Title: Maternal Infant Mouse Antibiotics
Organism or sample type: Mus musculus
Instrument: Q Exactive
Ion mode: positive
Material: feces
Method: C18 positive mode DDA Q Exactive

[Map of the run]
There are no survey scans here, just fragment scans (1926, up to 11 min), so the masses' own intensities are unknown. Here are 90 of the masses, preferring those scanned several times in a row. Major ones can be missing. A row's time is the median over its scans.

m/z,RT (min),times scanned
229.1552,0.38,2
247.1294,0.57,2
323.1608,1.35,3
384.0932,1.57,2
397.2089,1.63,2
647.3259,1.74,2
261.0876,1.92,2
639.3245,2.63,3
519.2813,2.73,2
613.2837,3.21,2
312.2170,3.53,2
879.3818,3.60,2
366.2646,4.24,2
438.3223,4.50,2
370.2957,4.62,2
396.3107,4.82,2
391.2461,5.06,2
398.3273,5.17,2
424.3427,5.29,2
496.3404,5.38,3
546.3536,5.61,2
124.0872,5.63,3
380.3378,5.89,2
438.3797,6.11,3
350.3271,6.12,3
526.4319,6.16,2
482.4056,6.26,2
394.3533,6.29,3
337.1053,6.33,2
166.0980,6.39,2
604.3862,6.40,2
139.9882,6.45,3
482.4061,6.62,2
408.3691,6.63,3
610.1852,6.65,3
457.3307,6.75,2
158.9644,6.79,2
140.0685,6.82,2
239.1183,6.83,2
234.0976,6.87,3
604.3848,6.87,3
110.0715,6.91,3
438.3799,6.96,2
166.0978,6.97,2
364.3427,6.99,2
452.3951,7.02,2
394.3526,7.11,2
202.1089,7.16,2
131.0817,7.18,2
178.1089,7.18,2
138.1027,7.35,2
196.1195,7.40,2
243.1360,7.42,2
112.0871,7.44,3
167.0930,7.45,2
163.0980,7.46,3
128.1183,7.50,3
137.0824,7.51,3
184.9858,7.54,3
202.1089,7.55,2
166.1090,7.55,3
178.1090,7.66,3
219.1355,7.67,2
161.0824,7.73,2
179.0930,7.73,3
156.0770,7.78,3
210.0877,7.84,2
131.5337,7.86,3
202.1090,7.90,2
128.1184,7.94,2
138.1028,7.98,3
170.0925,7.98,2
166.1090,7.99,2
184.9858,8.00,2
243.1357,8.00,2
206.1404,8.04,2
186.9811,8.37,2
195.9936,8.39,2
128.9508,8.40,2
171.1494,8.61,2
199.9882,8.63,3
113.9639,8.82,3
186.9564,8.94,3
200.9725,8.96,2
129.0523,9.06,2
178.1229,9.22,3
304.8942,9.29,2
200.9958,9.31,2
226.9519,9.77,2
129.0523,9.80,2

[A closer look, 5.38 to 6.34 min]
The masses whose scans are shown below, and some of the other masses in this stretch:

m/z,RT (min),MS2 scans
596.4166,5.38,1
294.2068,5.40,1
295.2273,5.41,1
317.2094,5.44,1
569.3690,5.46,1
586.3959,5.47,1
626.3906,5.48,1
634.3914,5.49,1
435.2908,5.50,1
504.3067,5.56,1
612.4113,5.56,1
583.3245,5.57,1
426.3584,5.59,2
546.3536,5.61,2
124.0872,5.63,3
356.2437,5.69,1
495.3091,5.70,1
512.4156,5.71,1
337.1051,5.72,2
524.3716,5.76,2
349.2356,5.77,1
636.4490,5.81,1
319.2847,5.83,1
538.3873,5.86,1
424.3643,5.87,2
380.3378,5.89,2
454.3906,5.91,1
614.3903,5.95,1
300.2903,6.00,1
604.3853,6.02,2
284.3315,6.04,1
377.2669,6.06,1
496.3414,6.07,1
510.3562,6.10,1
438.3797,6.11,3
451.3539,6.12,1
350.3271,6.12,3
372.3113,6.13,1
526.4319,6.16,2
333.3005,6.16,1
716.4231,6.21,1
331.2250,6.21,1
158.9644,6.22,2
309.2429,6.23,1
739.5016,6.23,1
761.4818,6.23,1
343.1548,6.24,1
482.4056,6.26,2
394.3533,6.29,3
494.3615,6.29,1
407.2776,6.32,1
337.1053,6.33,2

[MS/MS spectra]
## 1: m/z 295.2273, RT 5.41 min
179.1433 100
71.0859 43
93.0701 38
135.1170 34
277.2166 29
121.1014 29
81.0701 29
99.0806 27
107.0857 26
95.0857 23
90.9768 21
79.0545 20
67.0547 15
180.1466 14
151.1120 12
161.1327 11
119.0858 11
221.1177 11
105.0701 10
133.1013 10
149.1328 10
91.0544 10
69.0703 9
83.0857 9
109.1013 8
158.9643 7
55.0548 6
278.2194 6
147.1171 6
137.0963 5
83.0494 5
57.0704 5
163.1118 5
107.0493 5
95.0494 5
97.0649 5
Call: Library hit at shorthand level: FA 18:3;O | C18H30O3 | [M+H]+. (fatty acid).
Annotated peaks:
- 55.0548: C4H7+
- 67.0547: C5H7+
- 69.0703: C5H9+
- 71.0859: C5H11+
- 79.0545: C6H7+
- 81.0701: C6H9+
- 83.0494: C5H7O+
- 83.0857: C6H11+
- 91.0544: C7H7+
- 93.0701: C7H9+
- 95.0494: C6H7O+
- 95.0857: C7H11+
- 97.0649: C6H9O+
- 99.0806: C6H11O+
- 105.0701: C8H9+
- 107.0493: C7H7O+
- 107.0857: C8H11+
- 109.1013: C8H13+
- 119.0858: C9H11+
- 121.1014: C9H13+
- 133.1013: C10H13+
- 135.1170: C10H15+
- 137.0963: C9H13O+
- 147.1171: C11H15+
- 149.1328: C11H17+
- 151.1120: C10H15O+
- 161.1327: C12H17+
- 163.1118: C11H15O+
- 179.1433: C12H19O+
- 277.2166: C18H29O2+ (loss of H2O)

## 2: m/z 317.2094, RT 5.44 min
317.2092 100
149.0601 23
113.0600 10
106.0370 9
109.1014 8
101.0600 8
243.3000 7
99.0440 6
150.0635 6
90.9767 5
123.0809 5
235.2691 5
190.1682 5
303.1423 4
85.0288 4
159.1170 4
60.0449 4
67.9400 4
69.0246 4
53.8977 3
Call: Appears at about the same time as scan 1, and the two masses fit one molecule, C18H30O3, as [M+H]+ there and [M+Na]+ here. That would make the ion C18H30NaO3+.
Annotated peaks:
- 85.0288: C4H5O2+
- 99.0440: C5H7O2+
- 101.0600: C5H9O2+
- 109.1014: C8H13+
- 113.0600: C6H9O2+
- 123.0809: C8H11O+
- 149.0601: C9H9O2+
- 159.1170: C12H15+
- 317.2092: C18H30NaO3+ precursor

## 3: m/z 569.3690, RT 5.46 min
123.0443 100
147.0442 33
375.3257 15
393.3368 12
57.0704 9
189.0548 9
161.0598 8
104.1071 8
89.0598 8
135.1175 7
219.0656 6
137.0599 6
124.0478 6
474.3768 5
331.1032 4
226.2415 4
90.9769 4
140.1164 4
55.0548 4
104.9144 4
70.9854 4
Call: Likely formula C31H52O9 ([M+H]+, ion C31H53O9+). (p = 0.93).
Annotated peaks:
- 57.0704: C4H9+
- 123.0443: C7H7O2+
- 135.1175: C10H15+
- 137.0599: C8H9O2+
- 147.0442: C9H7O2+
- 161.0598: C10H9O2+
- 189.0548: C11H9O3+
- 219.0656: C12H11O4+
- 331.1032: C14H19O9+
- 375.3257: C25H43O2+
- 393.3368: C25H45O3+

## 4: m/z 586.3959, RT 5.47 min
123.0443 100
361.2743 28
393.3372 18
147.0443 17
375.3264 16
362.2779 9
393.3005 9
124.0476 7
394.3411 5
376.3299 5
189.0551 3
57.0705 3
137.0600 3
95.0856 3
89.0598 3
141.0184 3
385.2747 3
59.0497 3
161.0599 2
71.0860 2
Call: Elutes with scan 3, and together they fit one molecule, C31H52O9, as [M+H]+ there and [M+NH4]+ here. That would make the ion C31H56NO9+.
Annotated peaks:
- 123.0443: C7H7O2+
- 147.0443: C9H7O2+
- 361.2743: C23H37O3+
- 375.3264: C25H43O2+
- 393.3005: C24H41O4+
- 393.3372: C25H45O3+

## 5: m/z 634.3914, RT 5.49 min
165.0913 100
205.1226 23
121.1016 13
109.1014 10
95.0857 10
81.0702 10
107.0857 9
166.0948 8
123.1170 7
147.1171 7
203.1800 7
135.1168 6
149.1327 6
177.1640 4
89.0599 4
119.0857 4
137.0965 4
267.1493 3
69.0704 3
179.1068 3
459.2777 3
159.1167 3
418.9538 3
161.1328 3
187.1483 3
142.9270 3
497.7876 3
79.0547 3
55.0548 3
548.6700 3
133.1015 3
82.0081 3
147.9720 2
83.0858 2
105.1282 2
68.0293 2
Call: Ranked ion formulas (unconfirmed): C30H56N3O11+, score 0.71. If C30H56N3O11+: assigned product ions: 205.1226 C13H17O2+, 203.1800 C15H23+, 177.1640 C13H21+, 165.0913 C10H13O2+, 149.1327 C11H17+, 147.1171 C11H15+, 135.1168 C10H15+, 123.1170 C9H15+, 121.1016 C9H13+, 109.1014 C8H13+, 107.0857 C8H11+, 95.0857 C7H11+, 89.0599 C4H9O2+, 81.0702 C6H9+. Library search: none.

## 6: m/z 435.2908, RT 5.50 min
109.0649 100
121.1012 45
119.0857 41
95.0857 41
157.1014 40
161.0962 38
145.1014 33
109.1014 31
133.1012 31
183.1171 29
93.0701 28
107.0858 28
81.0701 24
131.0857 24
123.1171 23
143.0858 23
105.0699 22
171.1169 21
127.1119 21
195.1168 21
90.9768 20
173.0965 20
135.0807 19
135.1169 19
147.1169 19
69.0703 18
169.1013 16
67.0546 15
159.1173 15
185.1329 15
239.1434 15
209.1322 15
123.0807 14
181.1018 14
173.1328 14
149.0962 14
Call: Ion formula C29H39O3+; adduct and structure open. (p = 0.93).
Annotated peaks:
- 67.0546: C5H7+
- 69.0703: C5H9+
- 81.0701: C6H9+
- 93.0701: C7H9+
- 95.0857: C7H11+
- 105.0699: C8H9+
- 107.0858: C8H11+
- 109.0649: C7H9O+
- 109.1014: C8H13+
- 119.0857: C9H11+
- 121.1012: C9H13+
- 123.0807: C8H11O+
- 123.1171: C9H15+
- 127.1119: C8H15O+
- 131.0857: C10H11+
- 133.1012: C10H13+
- 135.0807: C9H11O+
- 135.1169: C10H15+
- 143.0858: C11H11+
- 145.1014: C11H13+
- 147.1169: C11H15+
- 149.0962: C10H13O+
- 157.1014: C12H13+
- 159.1173: C12H15+
- 161.0962: C11H13O+
- 169.1013: C13H13+
- 171.1169: C13H15+
- 173.0965: C12H13O+
- 173.1328: C13H17+
- 181.1018: C14H13+
- 183.1171: C14H15+
- 185.1329: C14H17+
- 195.1168: C15H15+
- 209.1322: C16H17+
- 239.1434: C17H19O+

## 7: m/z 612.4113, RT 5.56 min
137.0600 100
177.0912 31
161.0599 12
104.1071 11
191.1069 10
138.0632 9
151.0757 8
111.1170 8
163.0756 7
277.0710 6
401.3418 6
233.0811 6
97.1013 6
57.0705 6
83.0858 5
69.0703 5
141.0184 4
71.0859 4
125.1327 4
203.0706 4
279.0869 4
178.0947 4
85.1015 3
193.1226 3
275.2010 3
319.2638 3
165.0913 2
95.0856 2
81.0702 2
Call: Likely formula C33H54O9 ([M+NH4]+, ion C33H58NO9+). (p = 0.92). Likely class: Prenol lipids.
Annotated peaks:
- 57.0705: C4H9+
- 69.0703: C5H9+
- 71.0859: C5H11+
- 83.0858: C6H11+
- 97.1013: C7H13+
- 111.1170: C8H15+
- 137.0600: C8H9O2+
- 141.0184: C6H5O4+
- 151.0757: C9H11O2+
- 161.0599: C10H9O2+
- 163.0756: C10H11O2+
- 177.0912: C11H13O2+
- 191.1069: C12H15O2+
- 233.0811: C13H13O4+
- 277.0710: C14H13O6+
- 401.3418: C27H45O2+

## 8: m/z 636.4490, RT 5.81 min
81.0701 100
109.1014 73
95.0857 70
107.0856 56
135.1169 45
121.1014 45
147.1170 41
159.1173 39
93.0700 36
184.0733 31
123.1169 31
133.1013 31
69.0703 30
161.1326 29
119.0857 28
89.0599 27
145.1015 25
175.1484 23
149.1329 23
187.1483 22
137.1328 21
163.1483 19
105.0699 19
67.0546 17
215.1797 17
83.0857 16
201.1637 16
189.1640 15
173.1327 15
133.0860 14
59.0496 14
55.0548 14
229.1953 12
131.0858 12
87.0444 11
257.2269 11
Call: C36H58O8, [M+NH4]+: CC1(C)CCC2(C(=O)OC3OC(CO)C(O)C(O)C3O)CCC3(C)C(=CCC4C5(C)CCC(O)C(C)(C)C5CCC43C)C2C1 or an isomer (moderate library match). (Lipids and lipid-like molecules > Prenol lipids).
Annotated peaks:
- 55.0548: C4H7+
- 69.0703: C5H9+
- 81.0701: C6H9+
- 83.0857: C6H11+
- 93.0700: C7H9+
- 95.0857: C7H11+
- 105.0699: C8H9+
- 107.0856: C8H11+
- 109.1014: C8H13+
- 119.0857: C9H11+
- 121.1014: C9H13+
- 123.1169: C9H15+
- 133.1013: C10H13+
- 135.1169: C10H15+
- 147.1170: C11H15+
- 149.1329: C11H17+
- 161.1326: C12H17+
- 163.1483: C12H19+
- 175.1484: C13H19+
- 189.1640: C14H21+
- 201.1637: C15H21+

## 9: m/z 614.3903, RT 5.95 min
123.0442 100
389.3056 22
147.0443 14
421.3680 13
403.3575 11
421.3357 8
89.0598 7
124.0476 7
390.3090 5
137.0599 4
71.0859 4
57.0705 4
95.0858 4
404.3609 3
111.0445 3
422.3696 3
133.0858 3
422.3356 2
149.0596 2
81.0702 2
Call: Likely formula C32H52O10 ([M+NH4]+, ion C32H56NO10+). (p = 0.96).
Annotated peaks:
- 57.0705: C4H9+
- 71.0859: C5H11+
- 89.0598: C4H9O2+
- 123.0442: C7H7O2+
- 137.0599: C8H9O2+
- 147.0443: C9H7O2+
- 389.3056: C25H41O3+
- 403.3575: C27H47O2+
- 421.3680: C27H49O3+

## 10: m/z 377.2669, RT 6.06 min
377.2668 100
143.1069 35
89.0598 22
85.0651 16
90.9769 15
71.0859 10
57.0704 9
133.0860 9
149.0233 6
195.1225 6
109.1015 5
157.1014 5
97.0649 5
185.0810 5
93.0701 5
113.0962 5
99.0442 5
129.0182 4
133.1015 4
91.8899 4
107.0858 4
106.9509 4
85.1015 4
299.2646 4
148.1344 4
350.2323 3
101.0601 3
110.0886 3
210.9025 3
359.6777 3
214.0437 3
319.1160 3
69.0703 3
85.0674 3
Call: Ion formula C21H38NaO4+; adduct and structure open. This ion alone may not settle the call. (p = 0.93).
Annotated peaks:
- 57.0704: C4H9+
- 69.0703: C5H9+
- 71.0859: C5H11+
- 85.0651: C5H9O+
- 85.1015: C6H13+
- 93.0701: C7H9+
- 97.0649: C6H9O+
- 99.0442: C5H7O2+
- 101.0601: C5H9O2+
- 107.0858: C8H11+
- 109.1015: C8H13+
- 113.0962: C7H13O+
- 129.0182: C5H5O4+
- 133.1015: C10H13+
- 143.1069: C8H15O2+
- 157.1014: C12H13+
- 185.0810: C9H13O4+
- 377.2668: C21H38NaO4+ precursor

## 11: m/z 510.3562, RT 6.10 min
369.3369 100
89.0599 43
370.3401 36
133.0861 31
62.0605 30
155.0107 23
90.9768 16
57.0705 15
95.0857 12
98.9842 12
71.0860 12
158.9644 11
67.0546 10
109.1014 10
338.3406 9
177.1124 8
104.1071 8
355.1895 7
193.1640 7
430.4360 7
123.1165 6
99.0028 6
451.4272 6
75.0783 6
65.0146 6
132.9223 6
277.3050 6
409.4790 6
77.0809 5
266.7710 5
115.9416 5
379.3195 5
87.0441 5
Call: Level 3: LPE 20:0 | C25H52NO7P | [M+H]+.
Annotated peaks:
- 57.0705: C4H9+
- 62.0605: C2H8NO+
- 67.0546: C5H7+
- 71.0860: C5H11+
- 87.0441: C4H7O2+
- 95.0857: C7H11+
- 98.9842: H4O4P+
- 109.1014: C8H13+
- 123.1165: C9H15+
- 155.0107: C3H8O5P+
- 355.1895: C15H32O7P+
- 369.3369: C23H45O3+

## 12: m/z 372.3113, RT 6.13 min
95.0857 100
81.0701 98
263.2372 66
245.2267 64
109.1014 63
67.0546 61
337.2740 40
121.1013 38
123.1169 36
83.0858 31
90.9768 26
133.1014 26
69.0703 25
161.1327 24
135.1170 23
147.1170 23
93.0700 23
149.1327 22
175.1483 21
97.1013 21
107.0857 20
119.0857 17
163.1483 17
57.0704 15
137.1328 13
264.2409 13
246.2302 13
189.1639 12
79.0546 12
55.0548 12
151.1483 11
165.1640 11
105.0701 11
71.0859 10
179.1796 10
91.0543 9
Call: MG 18:2, C21H38O4, [M+NH4]+ (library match). (monoacylglycerol).
Annotated peaks:
- 71.0859: C5H11+
- 79.0546: C6H7+
- 81.0701: C6H9+
- 83.0858: C6H11+
- 91.0543: C7H7+
- 93.0700: C7H9+
- 95.0857: C7H11+
- 97.1013: C7H13+
- 105.0701: C8H9+
- 107.0857: C8H11+
- 109.1014: C8H13+
- 119.0857: C9H11+
- 121.1013: C9H13+
- 123.1169: C9H15+
- 133.1014: C10H13+
- 135.1170: C10H15+
- 137.1328: C10H17+
- 147.1170: C11H15+
- 149.1327: C11H17+
- 151.1483: C11H19+
- 161.1327: C12H17+
- 163.1483: C12H19+
- 165.1640: C12H21+
- 175.1483: C13H19+
- 179.1796: C13H23+
- 189.1639: C14H21+
- 245.2267: C18H29+
- 263.2372: C18H31O+
- 337.2740: C21H37O3+ (loss of H2O + NH3)

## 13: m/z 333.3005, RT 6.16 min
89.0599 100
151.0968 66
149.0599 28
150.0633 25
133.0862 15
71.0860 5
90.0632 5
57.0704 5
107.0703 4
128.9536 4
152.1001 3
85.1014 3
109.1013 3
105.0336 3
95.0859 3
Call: [M+H]+ of C19H40O4; a weak lead is 2-[2-(2-tridecoxyethoxy)ethoxy]ethanol, CCCCCCCCCCCCCOCCOCCOCCO or something close to it. (p = 0.68). Likely class: Organooxygen compounds.
Annotated peaks:
- 57.0704: C4H9+
- 71.0860: C5H11+
- 107.0703: C4H11O3+
- 151.0968: C6H15O4+

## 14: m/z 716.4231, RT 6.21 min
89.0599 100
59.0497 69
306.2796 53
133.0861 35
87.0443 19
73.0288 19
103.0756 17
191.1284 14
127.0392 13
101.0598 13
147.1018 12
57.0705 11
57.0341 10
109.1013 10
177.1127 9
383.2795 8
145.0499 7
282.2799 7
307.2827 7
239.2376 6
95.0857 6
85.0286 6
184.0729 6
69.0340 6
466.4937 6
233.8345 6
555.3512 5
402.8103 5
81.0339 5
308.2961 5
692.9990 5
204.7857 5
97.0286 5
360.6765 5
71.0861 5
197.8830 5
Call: Ranked ion formulas (unconfirmed): C36H62NO13+, score 0.78. If right, neutral C36H58O13, [M+NH4]+. If C36H62NO13+: peaks explained: 383.2795 C22H39O5+, 308.2961 C20H38NO+, 306.2796 C20H36NO+, 282.2799 C18H36NO+, 239.2376 C16H31O+, 191.1284 C9H19O4+, 177.1127 C8H17O4+, 147.1018 C7H15O3+, 145.0499 C6H9O4+, 133.0861 C6H13O3+, 127.0392 C6H7O3+, 109.1013 C8H13+, 103.0756 C5H11O2+, 101.0598 C5H9O2+, 97.0286 C5H5O2+, 95.0857 C7H11+, 89.0599 C4H9O2+, 87.0443 C4H7O2+, 85.0286 C4H5O2+, 81.0339 C5H5O+, 73.0288 C3H5O2+, 71.0861 C5H11+, 69.0340 C4H5O+, 59.0497 C3H7O+, 57.0705 C4H9+, 57.0341 C3H5O+. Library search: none.

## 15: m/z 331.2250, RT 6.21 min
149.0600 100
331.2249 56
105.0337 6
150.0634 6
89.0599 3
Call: Best ion formula, uncertain: C19H32NaO3+. This ion alone may not settle the call. (p = 0.88).
Annotated peaks:
- 105.0337: C7H5O+
- 149.0600: C9H9O2+
- 331.2249: C19H32NaO3+ precursor

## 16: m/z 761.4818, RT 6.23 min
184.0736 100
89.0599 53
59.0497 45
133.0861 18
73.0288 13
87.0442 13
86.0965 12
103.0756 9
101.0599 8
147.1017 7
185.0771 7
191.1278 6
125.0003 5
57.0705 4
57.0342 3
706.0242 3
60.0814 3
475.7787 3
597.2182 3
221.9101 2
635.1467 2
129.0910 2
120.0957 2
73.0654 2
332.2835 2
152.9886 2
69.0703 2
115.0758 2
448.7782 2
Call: Fragments with one fitting formula: 147.1017 C7H15O3+, 133.0861 C6H13O3+, 103.0756 C5H11O2+, 101.0599 C5H9O2+, 89.0599 C4H9O2+, 87.0442 C4H7O2+, 86.0965 C5H12N+, 73.0288 C3H5O2+, 59.0497 C3H7O+. Commonly read as 133.0861 (polyethylene glycol unit), 89.0599 (polyethylene glycol unit), though other structures fit. Formula: undetermined. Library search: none.

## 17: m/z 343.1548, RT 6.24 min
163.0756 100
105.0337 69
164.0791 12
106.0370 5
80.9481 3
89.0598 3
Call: Tentatively Di(propylene glycol) dibenzoate, CC(COCC(C)OC(=O)c1ccccc1)OC(=O)c1ccccc1 (C20H22O5, [M+H]+). (p = 0.61). Likely class: Benzene and substituted derivatives.
Ranked candidates for C20H22O5 [M+H]+:
- 61% Di(propylene glycol) dibenzoate, CC(COCC(C)OC(=O)c1ccccc1)OC(=O)c1ccccc1
- 11% 2-(2-benzoyloxypropoxy)propyl benzoate, CC(COC(=O)c1ccccc1)OCC(C)OC(=O)c1ccccc1
- 10% 3-(3-benzoyloxypropoxy)propyl benzoate, O=C(OCCCOCCCOC(=O)c1ccccc1)c1ccccc1
- 9% 2-(1-benzoyloxypropan-2-yloxy)propyl benzoate, CC(COC(=O)c1ccccc1)OC(C)COC(=O)c1ccccc1
- 9% other
Annotated peaks:
- 105.0337: C7H5O+
- 163.0756: C10H11O2+

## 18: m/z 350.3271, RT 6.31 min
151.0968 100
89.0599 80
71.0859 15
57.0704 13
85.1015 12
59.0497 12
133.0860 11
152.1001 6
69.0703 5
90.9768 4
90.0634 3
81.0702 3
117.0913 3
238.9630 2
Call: Comes out with scan 13, and together they fit one molecule, C19H40O4, as [M+H]+ there and [M+NH4]+ here. [M+NH4]+ of C19H40O4; a weak lead is 2-[2-(2-tridecoxyethoxy)ethoxy]ethanol, CCCCCCCCCCCCCOCCOCCOCCO or something close to it. (p = 0.57). Likely class: Organooxygen compounds.
Annotated peaks:
- 57.0704: C4H9+
- 59.0497: C3H7O+
- 69.0703: C5H9+
- 71.0859: C5H11+
- 85.1015: C6H13+
- 151.0968: C6H15O4+

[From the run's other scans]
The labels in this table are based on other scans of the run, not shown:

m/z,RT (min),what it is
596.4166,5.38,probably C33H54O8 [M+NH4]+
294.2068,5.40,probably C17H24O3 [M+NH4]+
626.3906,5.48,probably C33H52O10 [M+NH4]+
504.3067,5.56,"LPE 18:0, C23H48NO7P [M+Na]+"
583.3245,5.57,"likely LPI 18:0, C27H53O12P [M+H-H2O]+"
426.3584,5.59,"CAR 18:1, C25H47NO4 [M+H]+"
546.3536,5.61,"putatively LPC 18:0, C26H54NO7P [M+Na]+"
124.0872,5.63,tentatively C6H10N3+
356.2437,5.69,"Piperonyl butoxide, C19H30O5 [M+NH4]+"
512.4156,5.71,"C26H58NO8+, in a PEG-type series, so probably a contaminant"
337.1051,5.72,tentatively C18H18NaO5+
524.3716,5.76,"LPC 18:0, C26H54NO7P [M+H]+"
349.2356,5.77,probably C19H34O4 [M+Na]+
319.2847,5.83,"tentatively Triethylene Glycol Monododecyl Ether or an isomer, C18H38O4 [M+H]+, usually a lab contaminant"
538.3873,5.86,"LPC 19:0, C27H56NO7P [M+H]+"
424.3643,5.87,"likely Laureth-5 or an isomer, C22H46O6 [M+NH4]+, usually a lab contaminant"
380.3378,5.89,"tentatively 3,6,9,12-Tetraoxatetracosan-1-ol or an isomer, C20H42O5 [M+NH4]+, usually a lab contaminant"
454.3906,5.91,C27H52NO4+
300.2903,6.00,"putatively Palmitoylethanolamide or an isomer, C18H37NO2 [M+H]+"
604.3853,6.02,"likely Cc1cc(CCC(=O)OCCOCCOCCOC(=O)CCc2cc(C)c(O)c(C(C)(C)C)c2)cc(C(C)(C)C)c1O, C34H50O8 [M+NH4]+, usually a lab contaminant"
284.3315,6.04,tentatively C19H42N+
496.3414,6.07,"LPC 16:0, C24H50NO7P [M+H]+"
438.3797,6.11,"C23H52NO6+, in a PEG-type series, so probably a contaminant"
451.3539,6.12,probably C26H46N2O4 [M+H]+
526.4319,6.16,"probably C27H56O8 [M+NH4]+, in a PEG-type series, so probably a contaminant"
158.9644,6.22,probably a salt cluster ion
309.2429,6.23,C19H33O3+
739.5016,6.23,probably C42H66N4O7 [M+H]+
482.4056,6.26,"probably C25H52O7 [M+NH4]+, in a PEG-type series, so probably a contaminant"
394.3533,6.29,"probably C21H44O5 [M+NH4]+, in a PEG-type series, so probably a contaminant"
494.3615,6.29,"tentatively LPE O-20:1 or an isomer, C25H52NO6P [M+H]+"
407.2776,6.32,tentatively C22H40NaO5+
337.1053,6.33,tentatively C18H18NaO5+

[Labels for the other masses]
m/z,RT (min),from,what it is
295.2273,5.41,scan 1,"putatively FA 18:3;O, C18H30O3 [M+H]+"
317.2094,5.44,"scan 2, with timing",probably [M+Na]+ of the molecule that gives 295.2273 (putatively FA 18:3;O)
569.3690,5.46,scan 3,probably C31H52O9 [M+H]+
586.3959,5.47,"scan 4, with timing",probably [M+NH4]+ of the molecule that gives 569.3690 (C31H52O9)
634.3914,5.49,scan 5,no label
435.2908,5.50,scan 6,C29H39O3+
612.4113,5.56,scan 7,probably C33H54O9 [M+NH4]+
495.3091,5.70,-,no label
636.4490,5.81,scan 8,"tentatively CC1(C)CCC2(C(=O)OC3OC(CO)C(O)C(O)C3O)CCC3(C)C(=CCC4C5(C)CCC(O)C(C)(C)C5CCC43C)C2C1 or an isomer, C36H58O8 [M+NH4]+"
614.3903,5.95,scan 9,probably C32H52O10 [M+NH4]+
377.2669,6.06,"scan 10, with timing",probably [M+Na]+ of the molecule that gives 372.3113 (putatively MG 18:2)
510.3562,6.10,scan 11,"LPE 20:0, C25H52NO7P [M+H]+"
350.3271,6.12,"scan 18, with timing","probably [M+NH4]+ of the molecule that gives 333.3005 (tentatively 2-[2-(2-tridecoxyethoxy)ethoxy]ethanol or an isomer), usually a lab contaminant"
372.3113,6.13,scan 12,"putatively MG 18:2, C21H38O4 [M+NH4]+"
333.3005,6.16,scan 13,"tentatively 2-[2-(2-tridecoxyethoxy)ethoxy]ethanol or an isomer, C19H40O4 [M+H]+, usually a lab contaminant"
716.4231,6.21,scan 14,no label
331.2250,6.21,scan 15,tentatively C19H32NaO3+
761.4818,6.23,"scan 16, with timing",probably [M+Na]+ of the molecule that gives 739.5016 (C42H66N4O7)
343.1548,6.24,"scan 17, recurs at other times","tentatively Di(propylene glycol) dibenzoate, C20H22O5 [M+H]+, usually a lab contaminant (perhaps background, or a peak's tail)"

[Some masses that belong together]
- At 5.41 min, 2 masses probably come from one molecule, putatively FA 18:3;O (C18H30O3): 295.2273 [M+H]+ and 317.2094 [M+Na]+.
- At 5.46 min, 2 masses probably come from one molecule, C31H52O9: 569.3690 [M+H]+ and 586.3959 [M+NH4]+.
- At 6.13 min, 2 masses probably come from one molecule, putatively MG 18:2 (C21H38O4): 372.3113 [M+NH4]+ and 377.2669 [M+Na]+.
- At 6.16 min, 2 masses probably come from one molecule, tentatively 2-[2-(2-tridecoxyethoxy)ethoxy]ethanol or an isomer (C19H40O4), usually a lab contaminant: 333.3005 [M+H]+ and 350.3271 [M+NH4]+.
- At 6.23 min, 2 masses probably come from one molecule, C42H66N4O7: 739.5016 [M+H]+ and 761.4818 [M+Na]+.